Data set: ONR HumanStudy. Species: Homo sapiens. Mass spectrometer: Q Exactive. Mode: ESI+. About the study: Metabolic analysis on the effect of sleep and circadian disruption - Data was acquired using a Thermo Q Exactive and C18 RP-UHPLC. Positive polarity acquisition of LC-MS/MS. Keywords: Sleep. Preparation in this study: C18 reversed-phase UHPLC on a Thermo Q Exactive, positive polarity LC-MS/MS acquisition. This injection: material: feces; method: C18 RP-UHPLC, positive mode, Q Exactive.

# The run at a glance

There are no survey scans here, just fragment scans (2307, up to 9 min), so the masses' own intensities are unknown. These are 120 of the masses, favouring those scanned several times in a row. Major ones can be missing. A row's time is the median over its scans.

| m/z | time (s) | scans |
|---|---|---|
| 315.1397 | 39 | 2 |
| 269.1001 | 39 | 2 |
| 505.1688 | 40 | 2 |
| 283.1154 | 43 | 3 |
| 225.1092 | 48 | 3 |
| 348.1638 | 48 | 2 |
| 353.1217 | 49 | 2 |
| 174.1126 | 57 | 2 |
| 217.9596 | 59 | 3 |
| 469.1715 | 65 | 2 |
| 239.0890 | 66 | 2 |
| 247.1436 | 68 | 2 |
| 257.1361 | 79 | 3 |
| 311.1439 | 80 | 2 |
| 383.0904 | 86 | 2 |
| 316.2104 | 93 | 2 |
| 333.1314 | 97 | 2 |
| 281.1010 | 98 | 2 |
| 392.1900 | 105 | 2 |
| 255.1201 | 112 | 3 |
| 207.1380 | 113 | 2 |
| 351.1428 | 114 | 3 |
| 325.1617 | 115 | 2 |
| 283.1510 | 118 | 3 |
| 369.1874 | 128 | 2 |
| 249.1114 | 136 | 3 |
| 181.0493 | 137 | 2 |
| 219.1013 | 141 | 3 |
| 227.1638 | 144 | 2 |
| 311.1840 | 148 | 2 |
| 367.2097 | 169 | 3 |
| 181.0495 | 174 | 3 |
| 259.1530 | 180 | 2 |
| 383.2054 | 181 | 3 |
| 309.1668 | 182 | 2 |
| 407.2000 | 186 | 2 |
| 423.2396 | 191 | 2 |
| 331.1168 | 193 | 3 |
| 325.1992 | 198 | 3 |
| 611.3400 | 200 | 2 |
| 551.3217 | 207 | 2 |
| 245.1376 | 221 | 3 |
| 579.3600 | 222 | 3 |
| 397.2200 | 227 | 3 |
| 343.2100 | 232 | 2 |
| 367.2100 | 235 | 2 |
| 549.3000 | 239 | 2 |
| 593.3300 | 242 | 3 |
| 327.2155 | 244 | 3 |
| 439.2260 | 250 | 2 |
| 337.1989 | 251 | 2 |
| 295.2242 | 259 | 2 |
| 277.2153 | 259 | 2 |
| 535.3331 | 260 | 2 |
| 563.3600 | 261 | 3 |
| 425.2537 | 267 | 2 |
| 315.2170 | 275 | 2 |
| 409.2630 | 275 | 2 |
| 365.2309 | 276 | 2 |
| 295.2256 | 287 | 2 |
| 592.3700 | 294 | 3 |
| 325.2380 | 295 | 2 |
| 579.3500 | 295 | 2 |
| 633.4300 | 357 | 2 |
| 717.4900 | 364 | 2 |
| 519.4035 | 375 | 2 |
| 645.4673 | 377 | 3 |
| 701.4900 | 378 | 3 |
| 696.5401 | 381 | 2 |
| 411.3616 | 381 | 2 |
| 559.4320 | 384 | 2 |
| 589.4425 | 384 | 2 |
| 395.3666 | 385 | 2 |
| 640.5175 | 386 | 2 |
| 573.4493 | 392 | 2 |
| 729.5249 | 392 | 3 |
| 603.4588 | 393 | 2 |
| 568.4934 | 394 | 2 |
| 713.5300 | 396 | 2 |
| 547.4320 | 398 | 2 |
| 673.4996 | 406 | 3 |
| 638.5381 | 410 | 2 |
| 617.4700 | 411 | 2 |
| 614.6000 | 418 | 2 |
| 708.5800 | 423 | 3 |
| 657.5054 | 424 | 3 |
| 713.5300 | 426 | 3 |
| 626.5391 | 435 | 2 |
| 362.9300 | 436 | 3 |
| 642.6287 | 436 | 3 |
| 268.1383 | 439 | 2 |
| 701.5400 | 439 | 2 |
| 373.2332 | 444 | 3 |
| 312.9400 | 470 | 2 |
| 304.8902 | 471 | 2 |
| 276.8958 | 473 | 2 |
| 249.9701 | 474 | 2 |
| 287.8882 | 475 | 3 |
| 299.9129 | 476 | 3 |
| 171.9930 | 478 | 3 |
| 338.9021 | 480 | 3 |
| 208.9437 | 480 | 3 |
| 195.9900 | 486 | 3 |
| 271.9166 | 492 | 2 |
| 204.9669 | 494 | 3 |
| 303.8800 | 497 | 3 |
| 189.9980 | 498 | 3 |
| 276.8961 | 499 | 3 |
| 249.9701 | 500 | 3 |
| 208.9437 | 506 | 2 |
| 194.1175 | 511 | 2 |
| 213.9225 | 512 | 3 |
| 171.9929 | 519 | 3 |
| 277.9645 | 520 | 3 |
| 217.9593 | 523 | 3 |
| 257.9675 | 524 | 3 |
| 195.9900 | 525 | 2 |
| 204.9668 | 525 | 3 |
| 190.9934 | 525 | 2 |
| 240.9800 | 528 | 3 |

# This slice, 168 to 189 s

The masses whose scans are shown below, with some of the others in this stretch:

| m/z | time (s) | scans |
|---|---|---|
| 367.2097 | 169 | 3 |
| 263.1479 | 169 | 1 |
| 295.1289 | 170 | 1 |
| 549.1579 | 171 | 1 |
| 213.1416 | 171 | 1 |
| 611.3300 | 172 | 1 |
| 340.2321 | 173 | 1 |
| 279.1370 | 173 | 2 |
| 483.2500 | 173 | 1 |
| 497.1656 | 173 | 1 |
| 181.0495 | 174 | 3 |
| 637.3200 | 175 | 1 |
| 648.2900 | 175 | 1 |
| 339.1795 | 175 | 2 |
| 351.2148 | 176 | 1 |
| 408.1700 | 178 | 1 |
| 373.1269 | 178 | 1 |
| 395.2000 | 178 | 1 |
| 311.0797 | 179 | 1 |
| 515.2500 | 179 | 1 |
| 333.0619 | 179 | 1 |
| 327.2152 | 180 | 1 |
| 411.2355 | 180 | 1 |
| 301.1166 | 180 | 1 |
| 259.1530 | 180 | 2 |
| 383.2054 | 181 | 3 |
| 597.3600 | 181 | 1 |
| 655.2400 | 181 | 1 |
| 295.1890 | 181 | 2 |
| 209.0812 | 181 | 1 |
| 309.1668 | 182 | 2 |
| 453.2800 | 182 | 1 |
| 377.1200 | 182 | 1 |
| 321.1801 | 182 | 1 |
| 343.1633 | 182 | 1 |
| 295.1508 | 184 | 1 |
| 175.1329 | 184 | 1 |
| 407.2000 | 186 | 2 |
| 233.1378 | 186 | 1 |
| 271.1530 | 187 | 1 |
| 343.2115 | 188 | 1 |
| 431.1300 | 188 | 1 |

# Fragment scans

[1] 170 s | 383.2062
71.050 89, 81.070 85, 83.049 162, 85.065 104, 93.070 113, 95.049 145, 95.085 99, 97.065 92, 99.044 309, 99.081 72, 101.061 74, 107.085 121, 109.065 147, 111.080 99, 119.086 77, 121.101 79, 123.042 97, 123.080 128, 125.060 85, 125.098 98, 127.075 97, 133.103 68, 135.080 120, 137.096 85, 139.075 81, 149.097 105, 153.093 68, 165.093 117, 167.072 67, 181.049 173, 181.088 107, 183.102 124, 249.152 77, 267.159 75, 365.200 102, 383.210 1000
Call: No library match. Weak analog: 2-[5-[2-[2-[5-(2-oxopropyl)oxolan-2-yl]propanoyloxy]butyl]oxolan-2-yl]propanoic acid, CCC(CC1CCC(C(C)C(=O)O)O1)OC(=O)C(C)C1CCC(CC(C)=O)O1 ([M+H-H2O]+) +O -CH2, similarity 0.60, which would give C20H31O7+. Tentative formulas, best first: C21H27N4O3+ 0.15. By mass alone: 119.086 C9H11+, 107.085 C8H11+, 101.061 C5H9O2+, 99.081 C6H11O+, 95.085 C7H11+, 93.070 C7H9+, 81.070 C6H9+, 71.050 C4H7O+.

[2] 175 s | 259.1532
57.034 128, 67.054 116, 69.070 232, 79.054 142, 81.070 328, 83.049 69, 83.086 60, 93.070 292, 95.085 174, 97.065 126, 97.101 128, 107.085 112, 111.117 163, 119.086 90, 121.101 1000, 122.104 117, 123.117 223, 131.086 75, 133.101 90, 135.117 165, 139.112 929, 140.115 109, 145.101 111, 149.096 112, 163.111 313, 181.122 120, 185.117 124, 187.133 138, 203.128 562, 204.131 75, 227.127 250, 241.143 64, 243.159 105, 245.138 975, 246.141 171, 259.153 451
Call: C13H23O5+; most likely C13H22O5 as [M+H]+. No structure assigned.
Peak assignments:
57.034 C3H5O+
67.054 C5H7+
69.070 C5H9+
79.054 C6H7+
81.070 C6H9+
83.049 C5H7O+
83.086 C6H11+
93.070 C7H9+
95.085 C7H11+
97.065 C6H9O+
97.101 C7H13+
107.085 C8H11+
111.117 C8H15+
119.086 C9H11+
123.117 C9H15+
131.086 C10H11+
133.101 C10H13+
135.117 C10H15+
139.112 C9H15O+
145.101 C11H13+
163.111 C11H15O+
181.122 C11H17O2+ loss of C2H6O3
185.117 C10H17O3+ loss of C3H6O2
187.133 C10H19O3+ loss of C3H4O2
203.128 C10H19O4+ loss of C3H4O
227.127 C12H19O4+ loss of CH4O
241.143 C13H21O4+ loss of H2O
245.138 C12H21O5+ loss of CH2
259.153 precursor

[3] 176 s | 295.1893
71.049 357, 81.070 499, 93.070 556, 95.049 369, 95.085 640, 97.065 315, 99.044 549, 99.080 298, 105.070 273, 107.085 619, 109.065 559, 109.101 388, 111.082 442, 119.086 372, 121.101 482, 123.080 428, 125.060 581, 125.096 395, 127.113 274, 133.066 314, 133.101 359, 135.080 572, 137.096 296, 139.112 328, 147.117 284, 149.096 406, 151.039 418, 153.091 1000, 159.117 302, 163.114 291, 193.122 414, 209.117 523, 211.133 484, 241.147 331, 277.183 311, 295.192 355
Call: C17H27O4+; most likely C17H26O4 as [M+H]+. No structure assigned.
Peak assignments:
71.049 C4H7O+
81.070 C6H9+
93.070 C7H9+
95.049 C6H7O+
95.085 C7H11+
97.065 C6H9O+
99.044 C5H7O2+
99.080 C6H11O+
105.070 C8H9+
107.085 C8H11+
109.065 C7H9O+
109.101 C8H13+
111.082 C7H11O+
119.086 C9H11+
125.060 C7H9O2+
133.101 C10H13+
135.080 C9H11O+
137.096 C9H13O+
139.112 C9H15O+
147.117 C11H15+
151.039 C8H7O3+
153.091 C9H13O2+
159.117 C12H15+
193.122 C12H17O2+
209.117 C12H17O3+ loss of C5H10O
211.133 C12H19O3+ loss of C5H8O
295.192 precursor

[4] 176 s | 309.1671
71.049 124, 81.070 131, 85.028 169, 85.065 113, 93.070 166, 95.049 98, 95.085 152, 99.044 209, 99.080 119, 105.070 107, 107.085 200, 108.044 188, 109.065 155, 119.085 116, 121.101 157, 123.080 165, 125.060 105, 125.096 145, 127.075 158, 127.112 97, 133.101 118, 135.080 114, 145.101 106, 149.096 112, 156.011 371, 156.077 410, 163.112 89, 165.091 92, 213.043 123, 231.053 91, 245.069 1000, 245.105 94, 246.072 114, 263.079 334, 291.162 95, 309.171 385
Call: Tentative composition C17H25O5+. This spectrum alone may not be enough to confirm it.
Peak assignments:
71.049 C4H7O+
81.070 C6H9+
85.028 C4H5O2+
85.065 C5H9O+
93.070 C7H9+
95.049 C6H7O+
95.085 C7H11+
99.044 C5H7O2+
99.080 C6H11O+
105.070 C8H9+
107.085 C8H11+
109.065 C7H9O+
119.085 C9H11+
125.060 C7H9O2+
127.075 C7H11O2+
127.112 C8H15O+
133.101 C10H13+
135.080 C9H11O+
145.101 C11H13+
163.112 C11H15O+
165.091 C10H13O2+
309.171 precursor

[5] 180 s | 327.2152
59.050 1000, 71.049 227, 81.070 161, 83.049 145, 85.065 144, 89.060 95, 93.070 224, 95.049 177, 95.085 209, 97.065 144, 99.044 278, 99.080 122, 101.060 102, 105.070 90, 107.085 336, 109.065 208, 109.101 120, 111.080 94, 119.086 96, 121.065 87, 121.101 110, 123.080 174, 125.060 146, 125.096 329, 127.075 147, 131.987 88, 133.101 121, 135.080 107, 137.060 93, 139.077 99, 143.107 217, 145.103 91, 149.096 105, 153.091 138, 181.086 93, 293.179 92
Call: C18H31O5+; most likely C18H30O5 as [M+H]+. No structure assigned.
Peak assignments:
59.050 C3H7O+
71.049 C4H7O+
81.070 C6H9+
83.049 C5H7O+
85.065 C5H9O+
93.070 C7H9+
95.049 C6H7O+
95.085 C7H11+
97.065 C6H9O+
99.044 C5H7O2+
99.080 C6H11O+
101.060 C5H9O2+
105.070 C8H9+
107.085 C8H11+
109.065 C7H9O+
109.101 C8H13+
111.080 C7H11O+
119.086 C9H11+
121.065 C8H9O+
125.060 C7H9O2+
127.075 C7H11O2+
133.101 C10H13+
135.080 C9H11O+
137.060 C8H9O2+
143.107 C8H15O2+
153.091 C9H13O2+
181.086 C10H13O3+

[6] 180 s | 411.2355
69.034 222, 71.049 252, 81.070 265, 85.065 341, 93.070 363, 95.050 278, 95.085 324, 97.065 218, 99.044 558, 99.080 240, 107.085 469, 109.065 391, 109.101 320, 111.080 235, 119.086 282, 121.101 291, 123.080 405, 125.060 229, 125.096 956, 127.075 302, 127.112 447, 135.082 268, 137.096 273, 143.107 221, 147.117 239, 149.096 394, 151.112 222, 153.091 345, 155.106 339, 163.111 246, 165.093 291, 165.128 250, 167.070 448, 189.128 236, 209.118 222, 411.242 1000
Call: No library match. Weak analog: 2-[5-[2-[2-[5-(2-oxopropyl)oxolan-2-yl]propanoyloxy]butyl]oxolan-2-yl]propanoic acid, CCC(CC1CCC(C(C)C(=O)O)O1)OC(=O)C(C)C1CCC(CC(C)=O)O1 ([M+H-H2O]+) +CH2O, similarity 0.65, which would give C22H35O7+. Tentative formulas, best first: C22H35O7+ 0.29. By mass alone: 147.117 C11H15+, 119.086 C9H11+, 109.101 C8H13+, 107.085 C8H11+, 95.085 C7H11+, 95.050 C6H7O+, 93.070 C7H9+, 81.070 C6H9+.

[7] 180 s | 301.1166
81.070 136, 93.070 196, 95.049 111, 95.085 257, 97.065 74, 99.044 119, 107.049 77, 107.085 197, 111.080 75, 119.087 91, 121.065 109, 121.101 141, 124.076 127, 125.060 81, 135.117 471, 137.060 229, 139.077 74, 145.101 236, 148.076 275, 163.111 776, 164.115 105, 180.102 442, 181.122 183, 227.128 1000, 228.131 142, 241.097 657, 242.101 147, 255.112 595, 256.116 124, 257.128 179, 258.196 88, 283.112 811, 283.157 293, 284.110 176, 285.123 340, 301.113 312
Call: Tentative composition C16H17N2O4+.

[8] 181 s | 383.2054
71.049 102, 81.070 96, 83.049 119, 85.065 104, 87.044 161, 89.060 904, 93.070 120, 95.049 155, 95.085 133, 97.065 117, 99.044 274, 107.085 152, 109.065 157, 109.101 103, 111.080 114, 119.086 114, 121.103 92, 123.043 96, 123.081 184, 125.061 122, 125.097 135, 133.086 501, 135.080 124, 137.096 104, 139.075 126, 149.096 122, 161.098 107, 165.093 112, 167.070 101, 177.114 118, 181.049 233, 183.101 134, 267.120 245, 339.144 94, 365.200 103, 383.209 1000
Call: Tentative composition C20H31O7+. This scan alone may not settle the call.
Peak assignments:
71.049 C4H7O+
81.070 C6H9+
83.049 C5H7O+
85.065 C5H9O+
87.044 C4H7O2+
89.060 C4H9O2+
93.070 C7H9+
95.049 C6H7O+
95.085 C7H11+
97.065 C6H9O+
99.044 C5H7O2+
107.085 C8H11+
109.065 C7H9O+
109.101 C8H13+
111.080 C7H11O+
119.086 C9H11+
123.043 C7H7O2+
133.086 C6H13O3+
135.080 C9H11O+
137.096 C9H13O+
139.075 C8H11O2+
167.070 C9H11O3+
181.049 C9H9O4+
183.101 C10H15O3+
339.144 C17H23O7+ loss of C3H8
383.209 precursor

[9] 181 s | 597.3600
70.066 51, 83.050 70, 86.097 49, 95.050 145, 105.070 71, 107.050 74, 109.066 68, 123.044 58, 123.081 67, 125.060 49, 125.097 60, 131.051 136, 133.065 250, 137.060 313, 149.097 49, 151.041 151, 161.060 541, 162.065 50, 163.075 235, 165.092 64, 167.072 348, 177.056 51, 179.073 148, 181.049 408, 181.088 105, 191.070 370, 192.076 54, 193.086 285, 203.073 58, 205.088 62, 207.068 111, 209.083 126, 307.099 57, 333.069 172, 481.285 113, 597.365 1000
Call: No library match. No formula scored well. By mass alone: 109.066 C7H9O+, 105.070 C8H9+, 95.050 C6H7O+, 86.097 C5H12N+, 70.066 C4H8N+.

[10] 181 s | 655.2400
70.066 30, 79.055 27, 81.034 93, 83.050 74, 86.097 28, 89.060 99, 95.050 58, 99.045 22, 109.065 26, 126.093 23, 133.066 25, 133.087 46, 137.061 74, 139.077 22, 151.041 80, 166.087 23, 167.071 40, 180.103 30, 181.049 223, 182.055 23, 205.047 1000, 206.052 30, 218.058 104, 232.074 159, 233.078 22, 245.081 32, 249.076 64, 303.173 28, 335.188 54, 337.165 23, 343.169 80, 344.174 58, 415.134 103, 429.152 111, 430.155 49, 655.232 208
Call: C32H40NaO13+; most likely C32H40O13 as [M+Na]+. No structure assigned.
Peak assignments:
81.034 C5H5O+
83.050 C5H7O+
89.060 C4H9O2+
95.050 C6H7O+
133.087 C6H13O3+
181.049 C9H9O4+
205.047 C9H10NaO4+
249.076 C13H13O5+
335.188 C19H27O5+
415.134 C20H24NaO8+
655.232 precursor

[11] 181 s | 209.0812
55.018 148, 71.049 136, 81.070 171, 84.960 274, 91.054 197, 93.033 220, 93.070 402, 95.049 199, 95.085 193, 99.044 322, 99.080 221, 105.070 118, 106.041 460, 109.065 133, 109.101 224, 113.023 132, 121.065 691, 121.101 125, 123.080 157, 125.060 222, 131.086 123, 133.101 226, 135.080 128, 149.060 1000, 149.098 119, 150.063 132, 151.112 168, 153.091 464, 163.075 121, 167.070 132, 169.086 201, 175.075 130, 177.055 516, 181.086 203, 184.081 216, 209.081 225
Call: The ion is C11H13O4+.
Peak assignments:
55.018 C3H3O+
71.049 C4H7O+
81.070 C6H9+
91.054 C7H7+
93.033 C6H5O+
93.070 C7H9+
95.049 C6H7O+
95.085 C7H11+
99.044 C5H7O2+
105.070 C8H9+
109.065 C7H9O+
109.101 C8H13+ loss of C3O4
113.023 C5H5O3+ loss of C6H8O
121.065 C8H9O+ loss of C3H4O3
125.060 C7H9O2+ loss of C4H4O2
131.086 C10H11+ loss of CH2O4
135.080 C9H11O+ loss of C2H2O3
149.060 C9H9O2+ loss of C2H4O2
153.091 C9H13O2+ loss of C2O2
163.075 C10H11O2+ loss of CH2O2
167.070 C9H11O3+ loss of C2H2O
177.055 C10H9O3+ loss of CH4O
181.086 C10H13O3+ loss of CO
209.081 precursor

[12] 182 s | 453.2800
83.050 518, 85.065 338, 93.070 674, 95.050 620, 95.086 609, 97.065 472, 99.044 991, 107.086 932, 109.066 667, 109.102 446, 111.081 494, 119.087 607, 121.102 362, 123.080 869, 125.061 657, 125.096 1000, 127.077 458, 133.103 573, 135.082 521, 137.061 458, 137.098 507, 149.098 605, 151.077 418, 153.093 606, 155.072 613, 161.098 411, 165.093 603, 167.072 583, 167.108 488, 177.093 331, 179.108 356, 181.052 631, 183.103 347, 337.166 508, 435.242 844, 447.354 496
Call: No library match. No formula scored well. By mass alone: 127.077 C7H11O2+, 125.061 C7H9O2+, 119.087 C9H11+, 111.081 C7H11O+, 109.102 C8H13+, 109.066 C7H9O+, 107.086 C8H11+, 97.065 C6H9O+, 95.086 C7H11+, 93.070 C7H9+.

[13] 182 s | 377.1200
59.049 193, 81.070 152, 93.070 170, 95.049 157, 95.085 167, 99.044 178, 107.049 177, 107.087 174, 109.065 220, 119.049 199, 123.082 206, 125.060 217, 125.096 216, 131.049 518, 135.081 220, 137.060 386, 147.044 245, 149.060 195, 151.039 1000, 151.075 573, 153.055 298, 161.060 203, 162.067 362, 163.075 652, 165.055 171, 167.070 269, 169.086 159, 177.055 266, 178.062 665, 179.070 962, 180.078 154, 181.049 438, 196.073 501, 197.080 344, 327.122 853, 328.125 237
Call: C19H21O8+; most likely C19H20O8 as [M+H]+. No structure assigned.
Peak assignments:
59.049 C3H7O+
81.070 C6H9+
93.070 C7H9+
95.049 C6H7O+
95.085 C7H11+
99.044 C5H7O2+
107.049 C7H7O+
107.087 C8H11+
109.065 C7H9O+
119.049 C8H7O+
125.060 C7H9O2+
131.049 C9H7O+
135.081 C9H11O+
137.060 C8H9O2+
147.044 C9H7O2+
149.060 C9H9O2+
151.039 C8H7O3+
151.075 C9H11O2+
153.055 C8H9O3+
161.060 C10H9O2+
163.075 C10H11O2+
165.055 C9H9O3+
167.070 C9H11O3+
169.086 C9H13O3+
177.055 C10H9O3+
179.070 C10H11O3+
181.049 C9H9O4+
197.080 C10H13O4+

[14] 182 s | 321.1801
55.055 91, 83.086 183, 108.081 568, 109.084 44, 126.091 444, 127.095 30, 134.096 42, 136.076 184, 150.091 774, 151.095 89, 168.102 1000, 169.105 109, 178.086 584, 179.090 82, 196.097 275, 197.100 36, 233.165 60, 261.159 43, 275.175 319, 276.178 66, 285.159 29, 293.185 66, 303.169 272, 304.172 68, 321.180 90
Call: C17H25N2O4+; most likely C17H24N2O4 as [M+H]+. No structure assigned.
Peak assignments:
55.055 C4H7+
83.086 C6H11+
108.081 C7H10N+
126.091 C7H12NO+
134.096 C9H12N+
136.076 C8H10NO+
150.091 C9H12NO+
168.102 C9H14NO2+
178.086 C10H12NO2+
196.097 C10H14NO3+
233.165 C14H21N2O+ loss of C3H4O3
261.159 C15H21N2O2+ loss of C2H4O2
275.175 C16H23N2O2+ loss of CH2O2
293.185 C16H25N2O3+ loss of CO
303.169 C17H23N2O3+ loss of H2O
321.180 precursor

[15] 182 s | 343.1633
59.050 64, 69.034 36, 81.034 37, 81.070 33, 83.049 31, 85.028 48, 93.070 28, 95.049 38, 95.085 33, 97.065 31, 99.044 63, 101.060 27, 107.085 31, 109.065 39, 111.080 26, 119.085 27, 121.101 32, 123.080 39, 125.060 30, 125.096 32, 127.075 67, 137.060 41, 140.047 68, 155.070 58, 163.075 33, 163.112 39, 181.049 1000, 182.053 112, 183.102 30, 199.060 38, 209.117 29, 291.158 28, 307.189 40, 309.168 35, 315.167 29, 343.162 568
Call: Comes out with scan 14, and the two masses fit one molecule, C17H24N2O4, as [M+H]+ there and [M+Na]+ here. The ion is then C17H24N2NaO4+.
Peak assignments:
59.050 C3H7O+
85.028 C4H5O2+
99.044 C5H7O2+
127.075 C7H11O2+
137.060 C8H9O2+
140.047 C8H7NNa+
155.070 C8H11O3+
181.049 C9H9O4+
343.162 precursor

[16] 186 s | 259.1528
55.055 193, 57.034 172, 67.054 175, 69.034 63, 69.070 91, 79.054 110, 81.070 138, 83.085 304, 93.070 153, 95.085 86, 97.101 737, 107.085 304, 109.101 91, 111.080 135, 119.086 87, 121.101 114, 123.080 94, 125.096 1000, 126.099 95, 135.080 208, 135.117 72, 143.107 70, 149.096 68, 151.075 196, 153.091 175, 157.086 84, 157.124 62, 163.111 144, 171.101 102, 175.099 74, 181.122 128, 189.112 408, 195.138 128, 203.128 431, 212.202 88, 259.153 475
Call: C13H23O5+; most likely C13H22O5 as [M+H]+. No structure assigned.
Peak assignments:
55.055 C4H7+
57.034 C3H5O+
67.054 C5H7+
69.034 C4H5O+
69.070 C5H9+
79.054 C6H7+
81.070 C6H9+
83.085 C6H11+
93.070 C7H9+
95.085 C7H11+
97.101 C7H13+
107.085 C8H11+
109.101 C8H13+
111.080 C7H11O+
119.086 C9H11+
135.080 C9H11O+
135.117 C10H15+
143.107 C8H15O2+
153.091 C9H13O2+
157.086 C8H13O3+
163.111 C11H15O+
171.101 C9H15O3+ loss of C4H8O2
181.122 C11H17O2+ loss of C2H6O3
189.112 C9H17O4+ loss of C4H6O
195.138 C12H19O2+ loss of CH2O2 + H2O
203.128 C10H19O4+ loss of C3H4O
259.153 precursor
Structure candidates for C13H22O5 [M+H]+, most likely first:
0.05 COC(=O)CCCCCCCC(=O)OCC1CO1 (in silico)
0.04 9-[(3-methyloxiran-2-yl)methoxy]-9-oxononanoic acid, CC1OC1COC(=O)CCCCCCCC(=O)O
0.03 10-(oxiran-2-ylmethoxy)-10-oxodecanoic acid, O=C(O)CCCCCCCCC(=O)OCC1CO1
0.88 none of these

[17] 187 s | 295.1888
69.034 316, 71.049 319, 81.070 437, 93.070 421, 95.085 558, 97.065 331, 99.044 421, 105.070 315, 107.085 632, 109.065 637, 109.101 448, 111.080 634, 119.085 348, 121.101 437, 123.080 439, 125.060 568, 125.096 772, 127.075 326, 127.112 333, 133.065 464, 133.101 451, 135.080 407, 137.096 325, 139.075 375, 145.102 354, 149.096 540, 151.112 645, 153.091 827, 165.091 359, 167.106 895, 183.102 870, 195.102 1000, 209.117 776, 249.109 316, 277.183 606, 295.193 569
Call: The ion is C17H27O4+.
Peak assignments:
69.034 C4H5O+
71.049 C4H7O+
81.070 C6H9+
93.070 C7H9+
95.085 C7H11+
97.065 C6H9O+
99.044 C5H7O2+
105.070 C8H9+
107.085 C8H11+
109.065 C7H9O+
109.101 C8H13+
111.080 C7H11O+
119.085 C9H11+
125.060 C7H9O2+
127.075 C7H11O2+
127.112 C8H15O+
133.065 C9H9O+
133.101 C10H13+
135.080 C9H11O+
137.096 C9H13O+
139.075 C8H11O2+
145.102 C11H13+
151.112 C10H15O+
153.091 C9H13O2+
165.091 C10H13O2+
167.106 C10H15O2+
183.102 C10H15O3+
195.102 C11H15O3+
209.117 C12H17O3+ loss of C5H10O
295.193 precursor

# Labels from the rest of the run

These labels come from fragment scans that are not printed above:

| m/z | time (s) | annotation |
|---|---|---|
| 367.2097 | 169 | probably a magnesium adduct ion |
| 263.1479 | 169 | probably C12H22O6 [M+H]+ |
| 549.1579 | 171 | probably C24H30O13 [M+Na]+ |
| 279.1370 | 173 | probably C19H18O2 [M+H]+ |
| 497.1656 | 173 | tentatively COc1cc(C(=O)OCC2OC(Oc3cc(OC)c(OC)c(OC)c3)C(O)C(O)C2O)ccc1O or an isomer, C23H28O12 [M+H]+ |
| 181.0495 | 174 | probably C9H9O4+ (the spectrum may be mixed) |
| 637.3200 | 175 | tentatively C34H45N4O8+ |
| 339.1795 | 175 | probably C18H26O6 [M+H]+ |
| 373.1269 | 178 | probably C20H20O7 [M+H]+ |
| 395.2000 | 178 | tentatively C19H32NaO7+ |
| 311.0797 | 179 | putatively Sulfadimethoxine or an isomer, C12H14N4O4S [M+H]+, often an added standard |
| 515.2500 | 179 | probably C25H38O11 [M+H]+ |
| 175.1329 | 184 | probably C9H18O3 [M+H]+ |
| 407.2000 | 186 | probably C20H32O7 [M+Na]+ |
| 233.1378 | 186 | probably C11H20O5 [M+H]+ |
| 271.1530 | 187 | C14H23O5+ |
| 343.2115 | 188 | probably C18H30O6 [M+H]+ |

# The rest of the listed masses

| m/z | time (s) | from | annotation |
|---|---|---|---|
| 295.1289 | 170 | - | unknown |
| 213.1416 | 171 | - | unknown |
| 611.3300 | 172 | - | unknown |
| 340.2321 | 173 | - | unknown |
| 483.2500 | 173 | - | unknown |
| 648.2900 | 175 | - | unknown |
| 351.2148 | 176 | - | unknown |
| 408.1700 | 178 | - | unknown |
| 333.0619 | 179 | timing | probably [M+Na]+ of the molecule that gives 311.0797 (putatively Sulfadimethoxine or an isomer), often an added standard |
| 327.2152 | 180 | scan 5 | probably C18H30O5 [M+H]+ |
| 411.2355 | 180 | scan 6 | unknown |
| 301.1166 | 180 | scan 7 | tentatively C16H17N2O4+ |
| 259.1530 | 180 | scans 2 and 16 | probably C13H22O5 [M+H]+ |
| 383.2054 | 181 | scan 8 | tentatively C20H31O7+ |
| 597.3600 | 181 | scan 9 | unknown |
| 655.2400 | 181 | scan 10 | probably C32H40O13 [M+Na]+ |
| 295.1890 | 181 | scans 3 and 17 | probably C17H26O4 [M+H]+ |
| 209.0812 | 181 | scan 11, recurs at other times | C11H13O4+ (perhaps background, or a peak's tail) |
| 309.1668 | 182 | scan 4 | tentatively C17H25O5+ |
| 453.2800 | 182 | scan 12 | unknown |
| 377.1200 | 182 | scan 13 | probably C19H20O8 [M+H]+ |
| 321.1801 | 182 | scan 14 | probably C17H24N2O4 [M+H]+ |
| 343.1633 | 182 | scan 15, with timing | probably [M+Na]+ of the molecule that gives 321.1801 (C17H24N2O4) |
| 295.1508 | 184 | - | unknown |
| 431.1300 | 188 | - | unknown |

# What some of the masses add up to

- At 179 s, 2 masses probably come from one molecule, putatively Sulfadimethoxine or an isomer (C12H14N4O4S), often an added standard: 311.0797 [M+H]+ and 333.0619 [M+Na]+.
- At 182 s, 2 masses probably come from one molecule, C17H24N2O4: 321.1801 [M+H]+ and 343.1633 [M+Na]+.